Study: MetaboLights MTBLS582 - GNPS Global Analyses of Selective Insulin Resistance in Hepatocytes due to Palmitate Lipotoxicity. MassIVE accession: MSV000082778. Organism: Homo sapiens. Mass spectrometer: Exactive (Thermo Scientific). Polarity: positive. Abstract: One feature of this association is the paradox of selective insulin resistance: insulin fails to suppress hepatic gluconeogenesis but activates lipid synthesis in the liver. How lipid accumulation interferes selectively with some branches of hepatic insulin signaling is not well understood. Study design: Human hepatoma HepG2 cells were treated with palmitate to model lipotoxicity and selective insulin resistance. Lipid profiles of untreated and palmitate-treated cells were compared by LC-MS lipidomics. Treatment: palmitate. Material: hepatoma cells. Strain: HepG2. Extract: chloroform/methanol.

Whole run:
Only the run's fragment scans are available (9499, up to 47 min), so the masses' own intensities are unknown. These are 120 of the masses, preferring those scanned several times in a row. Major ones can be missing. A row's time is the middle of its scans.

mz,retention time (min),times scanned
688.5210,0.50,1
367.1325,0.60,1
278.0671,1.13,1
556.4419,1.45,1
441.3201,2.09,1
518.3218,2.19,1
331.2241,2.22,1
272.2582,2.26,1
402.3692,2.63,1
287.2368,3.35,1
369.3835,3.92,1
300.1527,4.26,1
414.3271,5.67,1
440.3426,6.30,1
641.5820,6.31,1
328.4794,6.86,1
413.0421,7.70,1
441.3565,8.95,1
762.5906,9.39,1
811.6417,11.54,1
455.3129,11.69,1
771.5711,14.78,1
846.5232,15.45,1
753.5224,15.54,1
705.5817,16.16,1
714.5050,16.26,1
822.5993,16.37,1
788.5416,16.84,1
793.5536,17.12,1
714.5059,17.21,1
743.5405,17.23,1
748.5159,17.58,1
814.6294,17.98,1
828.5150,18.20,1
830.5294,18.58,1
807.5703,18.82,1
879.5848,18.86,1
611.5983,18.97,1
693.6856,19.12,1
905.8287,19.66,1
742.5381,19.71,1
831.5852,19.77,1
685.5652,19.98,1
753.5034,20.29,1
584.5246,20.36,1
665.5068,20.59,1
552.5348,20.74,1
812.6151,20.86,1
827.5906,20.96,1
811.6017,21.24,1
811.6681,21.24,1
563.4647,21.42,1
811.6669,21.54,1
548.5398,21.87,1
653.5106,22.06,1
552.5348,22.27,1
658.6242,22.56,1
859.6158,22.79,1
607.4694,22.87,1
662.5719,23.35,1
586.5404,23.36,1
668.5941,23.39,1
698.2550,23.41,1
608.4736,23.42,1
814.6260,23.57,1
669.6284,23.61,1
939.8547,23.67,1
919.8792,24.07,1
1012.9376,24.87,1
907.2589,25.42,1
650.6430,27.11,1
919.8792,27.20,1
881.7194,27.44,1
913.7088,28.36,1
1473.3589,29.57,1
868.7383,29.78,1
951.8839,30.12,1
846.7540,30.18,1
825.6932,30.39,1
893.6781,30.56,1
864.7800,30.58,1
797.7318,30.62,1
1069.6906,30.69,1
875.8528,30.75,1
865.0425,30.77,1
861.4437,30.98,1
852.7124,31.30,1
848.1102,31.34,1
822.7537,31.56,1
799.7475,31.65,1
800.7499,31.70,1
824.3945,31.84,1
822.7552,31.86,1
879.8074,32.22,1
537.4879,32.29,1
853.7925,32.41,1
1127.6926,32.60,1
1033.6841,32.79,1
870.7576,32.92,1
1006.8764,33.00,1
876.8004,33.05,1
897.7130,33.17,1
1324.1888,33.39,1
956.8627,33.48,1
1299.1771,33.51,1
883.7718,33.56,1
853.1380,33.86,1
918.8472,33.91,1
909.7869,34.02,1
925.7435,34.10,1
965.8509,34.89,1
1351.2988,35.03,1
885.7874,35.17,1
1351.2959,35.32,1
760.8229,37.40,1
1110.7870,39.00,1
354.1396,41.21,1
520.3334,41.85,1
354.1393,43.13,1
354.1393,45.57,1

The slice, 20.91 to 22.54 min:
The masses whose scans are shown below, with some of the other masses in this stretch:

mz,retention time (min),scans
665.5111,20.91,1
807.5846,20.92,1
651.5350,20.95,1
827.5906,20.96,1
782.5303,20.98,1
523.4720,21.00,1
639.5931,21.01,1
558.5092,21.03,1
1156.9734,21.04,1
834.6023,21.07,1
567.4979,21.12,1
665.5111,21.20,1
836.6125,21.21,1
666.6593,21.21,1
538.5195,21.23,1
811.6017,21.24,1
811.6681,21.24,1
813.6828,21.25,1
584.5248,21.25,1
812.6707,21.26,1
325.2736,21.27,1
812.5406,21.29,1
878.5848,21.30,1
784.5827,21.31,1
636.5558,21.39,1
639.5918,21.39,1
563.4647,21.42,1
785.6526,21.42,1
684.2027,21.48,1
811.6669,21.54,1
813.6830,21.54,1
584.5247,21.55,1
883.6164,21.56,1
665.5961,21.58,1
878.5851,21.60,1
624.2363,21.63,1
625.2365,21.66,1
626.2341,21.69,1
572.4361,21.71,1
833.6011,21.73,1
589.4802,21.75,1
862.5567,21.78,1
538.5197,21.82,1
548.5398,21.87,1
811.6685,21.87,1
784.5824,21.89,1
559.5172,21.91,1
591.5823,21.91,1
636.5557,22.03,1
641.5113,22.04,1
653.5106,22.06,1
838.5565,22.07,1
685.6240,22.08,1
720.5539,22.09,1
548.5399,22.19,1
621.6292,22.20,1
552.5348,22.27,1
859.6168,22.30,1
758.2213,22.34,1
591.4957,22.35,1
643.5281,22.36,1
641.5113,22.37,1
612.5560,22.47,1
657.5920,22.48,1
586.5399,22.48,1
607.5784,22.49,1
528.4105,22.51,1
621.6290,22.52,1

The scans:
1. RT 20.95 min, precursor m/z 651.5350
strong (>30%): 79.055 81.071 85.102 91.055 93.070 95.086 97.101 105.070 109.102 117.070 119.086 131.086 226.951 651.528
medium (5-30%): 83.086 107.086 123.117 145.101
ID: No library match. Formula candidates: C43H71O4+, score 0.72. Top candidate: [M+H]+ of C43H70O4. Under C43H71O4+: peaks explained: 131.086 C10H11+, 123.117 C9H15+, 119.086 C9H11+, 117.070 C9H9+, 109.102 C8H13+, 107.086 C8H11+, 105.070 C8H9+, 97.101 C7H13+, 95.086 C7H11+, 93.070 C7H9+, 91.055 C7H7+, 85.102 C6H13+, 83.086 C6H11+, 81.071 C6H9+, 79.055 C6H7+.

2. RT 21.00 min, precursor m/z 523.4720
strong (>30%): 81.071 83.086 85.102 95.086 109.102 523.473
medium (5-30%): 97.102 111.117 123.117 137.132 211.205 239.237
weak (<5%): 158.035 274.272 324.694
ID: Tentative composition C33H63O4+. Confidence 0.66.
Peak assignments: m/z 81.071 C6H9+ | m/z 83.086 C6H11+ | m/z 85.102 C6H13+ | m/z 95.086 C7H11+ | m/z 97.102 C7H13+ | m/z 109.102 C8H13+ | m/z 111.117 C8H15+ | m/z 123.117 C9H15+ | m/z 137.132 C10H17+ | m/z 523.473 precursor

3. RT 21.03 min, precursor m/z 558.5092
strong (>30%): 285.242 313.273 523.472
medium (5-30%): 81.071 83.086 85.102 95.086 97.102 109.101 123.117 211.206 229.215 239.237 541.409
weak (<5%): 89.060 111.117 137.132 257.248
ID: diacylglycerol; DG 14:0_16:0; C33H64O5; [M+NH4]+. The spectrum gives chain length, not branching or attachment site.
Peak assignments: m/z 81.071 C6H9+ | m/z 83.086 C6H11+ | m/z 85.102 C6H13+ | m/z 95.086 C7H11+ | m/z 97.102 C7H13+ | m/z 109.101 C8H13+ | m/z 123.117 C9H15+ | m/z 211.206 C14H27O+ | m/z 257.248 C16H33O2+

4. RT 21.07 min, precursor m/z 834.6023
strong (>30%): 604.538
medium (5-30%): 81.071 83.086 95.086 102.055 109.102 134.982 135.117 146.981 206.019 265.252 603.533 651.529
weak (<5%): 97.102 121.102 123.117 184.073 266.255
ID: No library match. No formula scored well. By mass alone: 135.117 C10H15+, 109.102 C8H13+, 102.055 C4H8NO2+, 95.086 C7H11+, 83.086 C6H11+, 81.071 C6H9+.

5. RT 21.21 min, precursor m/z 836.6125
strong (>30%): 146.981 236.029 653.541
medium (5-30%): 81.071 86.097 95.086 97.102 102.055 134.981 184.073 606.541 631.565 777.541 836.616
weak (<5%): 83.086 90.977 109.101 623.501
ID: C46H88NNaO8P+; most likely C46H88NO8P as [M+Na]+. No structure assigned. Confidence 0.91. Class: Glycerophospholipids.
Peak assignments: m/z 81.071 C6H9+ | m/z 83.086 C6H11+ | m/z 86.097 C5H12N+ | m/z 95.086 C7H11+ | m/z 97.102 C7H13+ | m/z 102.055 C4H8NO2+ | m/z 134.981 CH5NaO4P+ | m/z 146.981 C2H5NaO4P+ | m/z 631.565 C39H76NaO4+ | m/z 836.616 precursor

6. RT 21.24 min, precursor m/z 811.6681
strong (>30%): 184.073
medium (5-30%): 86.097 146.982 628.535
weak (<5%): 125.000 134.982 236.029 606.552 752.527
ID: [M+H]+ of SM 42:3;O2, C47H91N2O6P. Confidence 0.98.
Peak assignments: m/z 86.097 C5H12N+ | m/z 125.000 C2H6O4P+ | m/z 184.073 C5H15NO4P+

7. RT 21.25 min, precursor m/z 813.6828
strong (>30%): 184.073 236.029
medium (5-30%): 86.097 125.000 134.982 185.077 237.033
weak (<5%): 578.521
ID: [M+H]+ of SM 42:2;O2, C47H93N2O6P (rule-based lipid annotation).
Peak assignments: m/z 86.097 C5H12N+ | m/z 125.000 C2H6O4P+ | m/z 184.073 C5H15NO4P+

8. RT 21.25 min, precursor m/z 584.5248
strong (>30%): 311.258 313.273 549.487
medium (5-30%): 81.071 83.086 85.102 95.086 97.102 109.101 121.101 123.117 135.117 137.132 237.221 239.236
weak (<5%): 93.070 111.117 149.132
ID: [M+NH4]+ of DG 16:0_16:1, C35H66O5 (rule-based lipid annotation).
Peak assignments: m/z 81.071 C6H9+ | m/z 83.086 C6H11+ | m/z 85.102 C6H13+ | m/z 95.086 C7H11+ | m/z 97.102 C7H13+ | m/z 109.101 C8H13+ | m/z 111.117 C8H15+ | m/z 121.101 C9H13+ | m/z 123.117 C9H15+ | m/z 135.117 C10H15+ | m/z 137.132 C10H17+ | m/z 237.221 C16H29O+

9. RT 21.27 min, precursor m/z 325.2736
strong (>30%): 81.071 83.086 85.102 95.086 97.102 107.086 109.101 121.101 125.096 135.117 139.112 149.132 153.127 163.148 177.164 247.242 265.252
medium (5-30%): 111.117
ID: The ion is C20H37O3+. Confidence 1.00.
Peak assignments: m/z 81.071 C6H9+ | m/z 83.086 C6H11+ | m/z 85.102 C6H13+ | m/z 95.086 C7H11+ | m/z 97.102 C7H13+ | m/z 107.086 C8H11+ | m/z 109.101 C8H13+ | m/z 111.117 C8H15+ | m/z 121.101 C9H13+ | m/z 125.096 C8H13O+ | m/z 135.117 C10H15+ | m/z 139.112 C9H15O+ | m/z 149.132 C11H17+ | m/z 153.127 C10H17O+ | m/z 163.148 C12H19+ | m/z 177.164 C13H21+
Chance of each structure for C20H38O4 [M+H-H2O]+: 8% acetyl (12R)-12-hydroxyoctadecanoate, CCCCCCC(O)CCCCCCCCCCC(=O)OC(C)=O | 6% 12-acetyloxyoctadecanoic acid, CCCCCCC(CCCCCCCCCCC(=O)O)OC(C)=O | 4% 9-acetyloxyoctadecanoic acid, CCCCCCCCCC(CCCCCCCC(=O)O)OC(C)=O | 82% other

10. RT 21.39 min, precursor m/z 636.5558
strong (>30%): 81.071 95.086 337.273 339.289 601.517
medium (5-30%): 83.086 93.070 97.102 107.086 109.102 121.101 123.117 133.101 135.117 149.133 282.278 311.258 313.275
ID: diacylglycerol; DG 18:1_18:2; C39H70O5; [M+NH4]+.
Peak assignments: m/z 81.071 C6H9+ | m/z 83.086 C6H11+ | m/z 93.070 C7H9+ | m/z 95.086 C7H11+ | m/z 97.102 C7H13+ | m/z 107.086 C8H11+ | m/z 109.102 C8H13+ | m/z 121.101 C9H13+ | m/z 123.117 C9H15+ | m/z 133.101 C10H13+ | m/z 135.117 C10H15+ | m/z 149.133 C11H17+ | m/z 313.275 C19H37O3+

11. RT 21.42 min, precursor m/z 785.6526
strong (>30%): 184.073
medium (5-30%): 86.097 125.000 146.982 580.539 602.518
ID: [M+H]+ of SM 40:2;O2, C45H89N2O6P. Confidence 0.94.
Peak assignments: m/z 86.097 C5H12N+ | m/z 184.073 C5H15NO4P+

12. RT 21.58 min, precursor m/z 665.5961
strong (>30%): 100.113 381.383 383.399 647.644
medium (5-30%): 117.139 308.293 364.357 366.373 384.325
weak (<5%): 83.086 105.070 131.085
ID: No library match. No formula scored well. By mass alone: 117.139 C6H17N2+, 100.113 C6H14N+.

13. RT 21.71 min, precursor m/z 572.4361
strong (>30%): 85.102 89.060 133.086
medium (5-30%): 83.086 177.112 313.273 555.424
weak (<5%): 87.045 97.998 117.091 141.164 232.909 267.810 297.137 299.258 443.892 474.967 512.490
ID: C28H62NO10+; most likely C28H58O10 as [M+NH4]+. No structure assigned. Confidence 0.97. Class: Organooxygen compounds.
Peak assignments: m/z 83.086 C6H11+ | m/z 85.102 C6H13+ | m/z 87.045 C4H7O2+ | m/z 89.060 C4H9O2+ | m/z 117.091 C6H13O2+ | m/z 133.086 C6H13O3+ | m/z 141.164 C10H21+
Chance of each structure for C28H58O10 [M+NH4]+: 40% CCCCCCCCCCOCCOCCOCCOCCOCCOCCOCCOCCOCCO | 5% CC(C)CCCCCCCOCCOCCOCCOCCOCCOCCOCCOCCOCCO | 55% other

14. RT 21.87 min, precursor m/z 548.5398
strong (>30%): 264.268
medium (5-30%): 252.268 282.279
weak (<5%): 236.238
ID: ceramide; Cer 18:1;O2/18:0; C36H71NO3; [M+H-H2O]+.
Peak assignments: m/z 236.238 C16H30N+

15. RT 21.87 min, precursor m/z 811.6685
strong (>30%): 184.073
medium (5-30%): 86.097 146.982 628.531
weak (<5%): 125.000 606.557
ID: [M+H]+ of SM 42:3;O2, C47H91N2O6P. Confidence 0.98.
Peak assignments: m/z 86.097 C5H12N+ | m/z 125.000 C2H6O4P+ | m/z 184.073 C5H15NO4P+

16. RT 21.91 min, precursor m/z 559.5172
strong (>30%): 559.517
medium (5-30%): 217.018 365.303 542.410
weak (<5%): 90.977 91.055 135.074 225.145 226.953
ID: The ion is C34H68N2NaO2+. Another ion of the same compound would help confirm this.

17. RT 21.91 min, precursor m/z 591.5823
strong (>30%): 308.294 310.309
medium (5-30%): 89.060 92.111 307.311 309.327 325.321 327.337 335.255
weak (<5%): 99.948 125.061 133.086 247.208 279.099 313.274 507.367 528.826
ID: Tentative composition C38H75N2O2+. Another ion of the same compound would help confirm this.

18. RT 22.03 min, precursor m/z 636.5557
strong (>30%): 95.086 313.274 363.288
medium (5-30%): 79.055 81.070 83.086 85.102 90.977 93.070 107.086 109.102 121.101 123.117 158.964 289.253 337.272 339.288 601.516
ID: The ion is C39H74NO5+.

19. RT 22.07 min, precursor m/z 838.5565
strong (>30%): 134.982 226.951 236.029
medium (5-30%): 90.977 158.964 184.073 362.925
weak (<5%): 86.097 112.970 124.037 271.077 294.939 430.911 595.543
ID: Tentative composition C44H82NNaO10P+. Confidence 0.83.
Peak assignments: m/z 124.037 C4H7NNaO2+ | m/z 134.982 CH5NaO4P+

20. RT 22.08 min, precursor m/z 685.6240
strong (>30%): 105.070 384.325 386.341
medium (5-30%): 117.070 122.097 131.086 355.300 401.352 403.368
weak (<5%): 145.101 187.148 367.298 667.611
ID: Tentative composition C44H81N2O3+.

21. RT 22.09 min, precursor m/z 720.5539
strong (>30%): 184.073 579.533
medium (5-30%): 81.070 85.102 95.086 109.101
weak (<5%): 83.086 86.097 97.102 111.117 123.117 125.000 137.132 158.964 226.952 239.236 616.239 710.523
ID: The ion is C39H79NO8P+. Confidence 0.99.
Peak assignments: m/z 81.070 C6H9+ | m/z 83.086 C6H11+ | m/z 85.102 C6H13+ | m/z 95.086 C7H11+ | m/z 109.101 C8H13+ | m/z 184.073 C5H15NO4P+

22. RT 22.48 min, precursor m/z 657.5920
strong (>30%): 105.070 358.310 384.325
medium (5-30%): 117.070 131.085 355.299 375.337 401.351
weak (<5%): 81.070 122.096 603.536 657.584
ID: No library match. No formula scored well. By mass alone: 117.070 C9H9+, 105.070 C8H9+.

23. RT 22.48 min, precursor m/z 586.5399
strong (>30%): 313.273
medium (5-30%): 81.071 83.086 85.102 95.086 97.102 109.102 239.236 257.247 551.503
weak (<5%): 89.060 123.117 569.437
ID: Level 3: DG 16:0_16:0 | C35H68O5 | [M+NH4]+.
Peak assignments: m/z 81.071 C6H9+ | m/z 83.086 C6H11+ | m/z 85.102 C6H13+ | m/z 95.086 C7H11+ | m/z 97.102 C7H13+ | m/z 109.102 C8H13+

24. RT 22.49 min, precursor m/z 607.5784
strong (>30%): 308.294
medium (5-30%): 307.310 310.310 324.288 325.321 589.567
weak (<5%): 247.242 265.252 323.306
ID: Tentative composition C38H75N2O3+. Another ion of the same compound would help confirm this.

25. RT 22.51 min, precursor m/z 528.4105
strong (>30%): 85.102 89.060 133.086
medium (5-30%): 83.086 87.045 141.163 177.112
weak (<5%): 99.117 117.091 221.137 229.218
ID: Tentatively CCCCCCCCCCOCCOCCOCCOCCOCCOCCOCCOCCO or a related isomer (C26H54O9, [M+NH4]+). Confidence 0.52.
Peak assignments: m/z 83.086 C6H11+ | m/z 85.102 C6H13+ | m/z 87.045 C4H7O2+ | m/z 89.060 C4H9O2+ | m/z 133.086 C6H13O3+ | m/z 177.112 C8H17O4+
Chance of each structure for C26H54O9 [M+NH4]+: 47% CCCCCCCCCCOCCOCCOCCOCCOCCOCCOCCOCCO | 8% CC(C)CCCCCCCOCCOCCOCCOCCOCCOCCOCCOCCO | 4% CCCCCC(CCC)COCCOCCOCCOCCOCCOCCOCCOCCO | 41% other

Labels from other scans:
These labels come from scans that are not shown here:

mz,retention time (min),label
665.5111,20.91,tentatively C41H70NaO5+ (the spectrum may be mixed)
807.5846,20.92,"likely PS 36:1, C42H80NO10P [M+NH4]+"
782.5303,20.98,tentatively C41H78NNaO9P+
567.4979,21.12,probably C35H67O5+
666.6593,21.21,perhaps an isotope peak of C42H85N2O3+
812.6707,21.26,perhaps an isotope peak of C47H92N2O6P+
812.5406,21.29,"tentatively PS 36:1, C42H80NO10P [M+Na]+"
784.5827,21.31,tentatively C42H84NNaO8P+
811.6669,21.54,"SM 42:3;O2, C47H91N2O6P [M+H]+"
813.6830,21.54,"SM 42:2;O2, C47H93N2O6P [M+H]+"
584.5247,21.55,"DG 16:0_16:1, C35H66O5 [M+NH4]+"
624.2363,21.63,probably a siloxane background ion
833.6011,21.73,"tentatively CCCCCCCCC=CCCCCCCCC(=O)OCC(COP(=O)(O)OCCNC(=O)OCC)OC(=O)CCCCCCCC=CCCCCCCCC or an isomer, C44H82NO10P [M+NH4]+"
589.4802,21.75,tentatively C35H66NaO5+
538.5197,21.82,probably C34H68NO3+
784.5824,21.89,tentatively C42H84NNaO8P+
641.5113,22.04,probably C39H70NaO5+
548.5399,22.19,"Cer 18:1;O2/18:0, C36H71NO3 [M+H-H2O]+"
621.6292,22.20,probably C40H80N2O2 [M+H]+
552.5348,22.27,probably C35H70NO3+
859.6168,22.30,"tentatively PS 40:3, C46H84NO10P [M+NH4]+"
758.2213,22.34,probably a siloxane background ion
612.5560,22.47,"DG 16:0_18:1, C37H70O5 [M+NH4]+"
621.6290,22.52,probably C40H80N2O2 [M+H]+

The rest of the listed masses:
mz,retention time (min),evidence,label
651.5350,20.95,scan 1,unknown
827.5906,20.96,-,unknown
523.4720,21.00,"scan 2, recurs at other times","tentatively C33H63O4+ (perhaps background, or a peak's tail)"
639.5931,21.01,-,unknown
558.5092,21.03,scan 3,"DG 14:0_16:0, C33H64O5 [M+NH4]+"
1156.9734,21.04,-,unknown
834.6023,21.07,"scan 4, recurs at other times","unknown (perhaps background, or a peak's tail)"
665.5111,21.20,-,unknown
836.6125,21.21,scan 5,probably C46H88NO8P [M+Na]+
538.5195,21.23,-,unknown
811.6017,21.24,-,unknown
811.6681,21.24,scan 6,"SM 42:3;O2, C47H91N2O6P [M+H]+"
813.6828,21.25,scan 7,"SM 42:2;O2, C47H93N2O6P [M+H]+"
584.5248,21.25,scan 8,"DG 16:0_16:1, C35H66O5 [M+NH4]+"
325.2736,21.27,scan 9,C20H37O3+
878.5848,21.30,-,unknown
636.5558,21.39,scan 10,"DG 18:1_18:2, C39H70O5 [M+NH4]+"
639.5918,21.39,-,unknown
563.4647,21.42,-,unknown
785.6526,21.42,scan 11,"SM 40:2;O2, C45H89N2O6P [M+H]+"
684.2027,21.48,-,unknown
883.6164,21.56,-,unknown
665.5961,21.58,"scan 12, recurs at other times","unknown (perhaps background, or a peak's tail)"
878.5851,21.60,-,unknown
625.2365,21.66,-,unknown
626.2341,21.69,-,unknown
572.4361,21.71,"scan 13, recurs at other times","probably C28H58O10 [M+NH4]+ (perhaps background, or a peak's tail)"
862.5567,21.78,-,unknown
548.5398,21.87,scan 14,"Cer 18:1;O2/18:0, C36H71NO3 [M+H-H2O]+"
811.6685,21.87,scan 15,"SM 42:3;O2, C47H91N2O6P [M+H]+"
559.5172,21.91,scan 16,probably C34H68N2NaO2+
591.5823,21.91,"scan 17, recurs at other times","tentatively C38H75N2O2+ (perhaps background, or a peak's tail)"
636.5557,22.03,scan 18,probably C39H74NO5+
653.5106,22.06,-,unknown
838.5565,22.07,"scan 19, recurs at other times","tentatively C44H82NNaO10P+ (perhaps background, or a peak's tail)"
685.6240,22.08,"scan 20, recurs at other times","tentatively C44H81N2O3+ (perhaps background, or a peak's tail)"
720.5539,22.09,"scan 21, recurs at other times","C39H79NO8P+ (perhaps background, or a peak's tail)"
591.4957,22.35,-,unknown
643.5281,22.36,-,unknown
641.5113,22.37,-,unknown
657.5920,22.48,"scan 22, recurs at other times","unknown (perhaps background, or a peak's tail)"
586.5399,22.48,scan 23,"DG 16:0_16:0, C35H68O5 [M+NH4]+"
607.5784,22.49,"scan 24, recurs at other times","tentatively C38H75N2O3+ (perhaps background, or a peak's tail)"
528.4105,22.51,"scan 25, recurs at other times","tentatively CCCCCCCCCCOCCOCCOCCOCCOCCOCCOCCOCCO or an isomer, C26H54O9 [M+NH4]+, usually a lab contaminant (perhaps background, or a peak's tail)"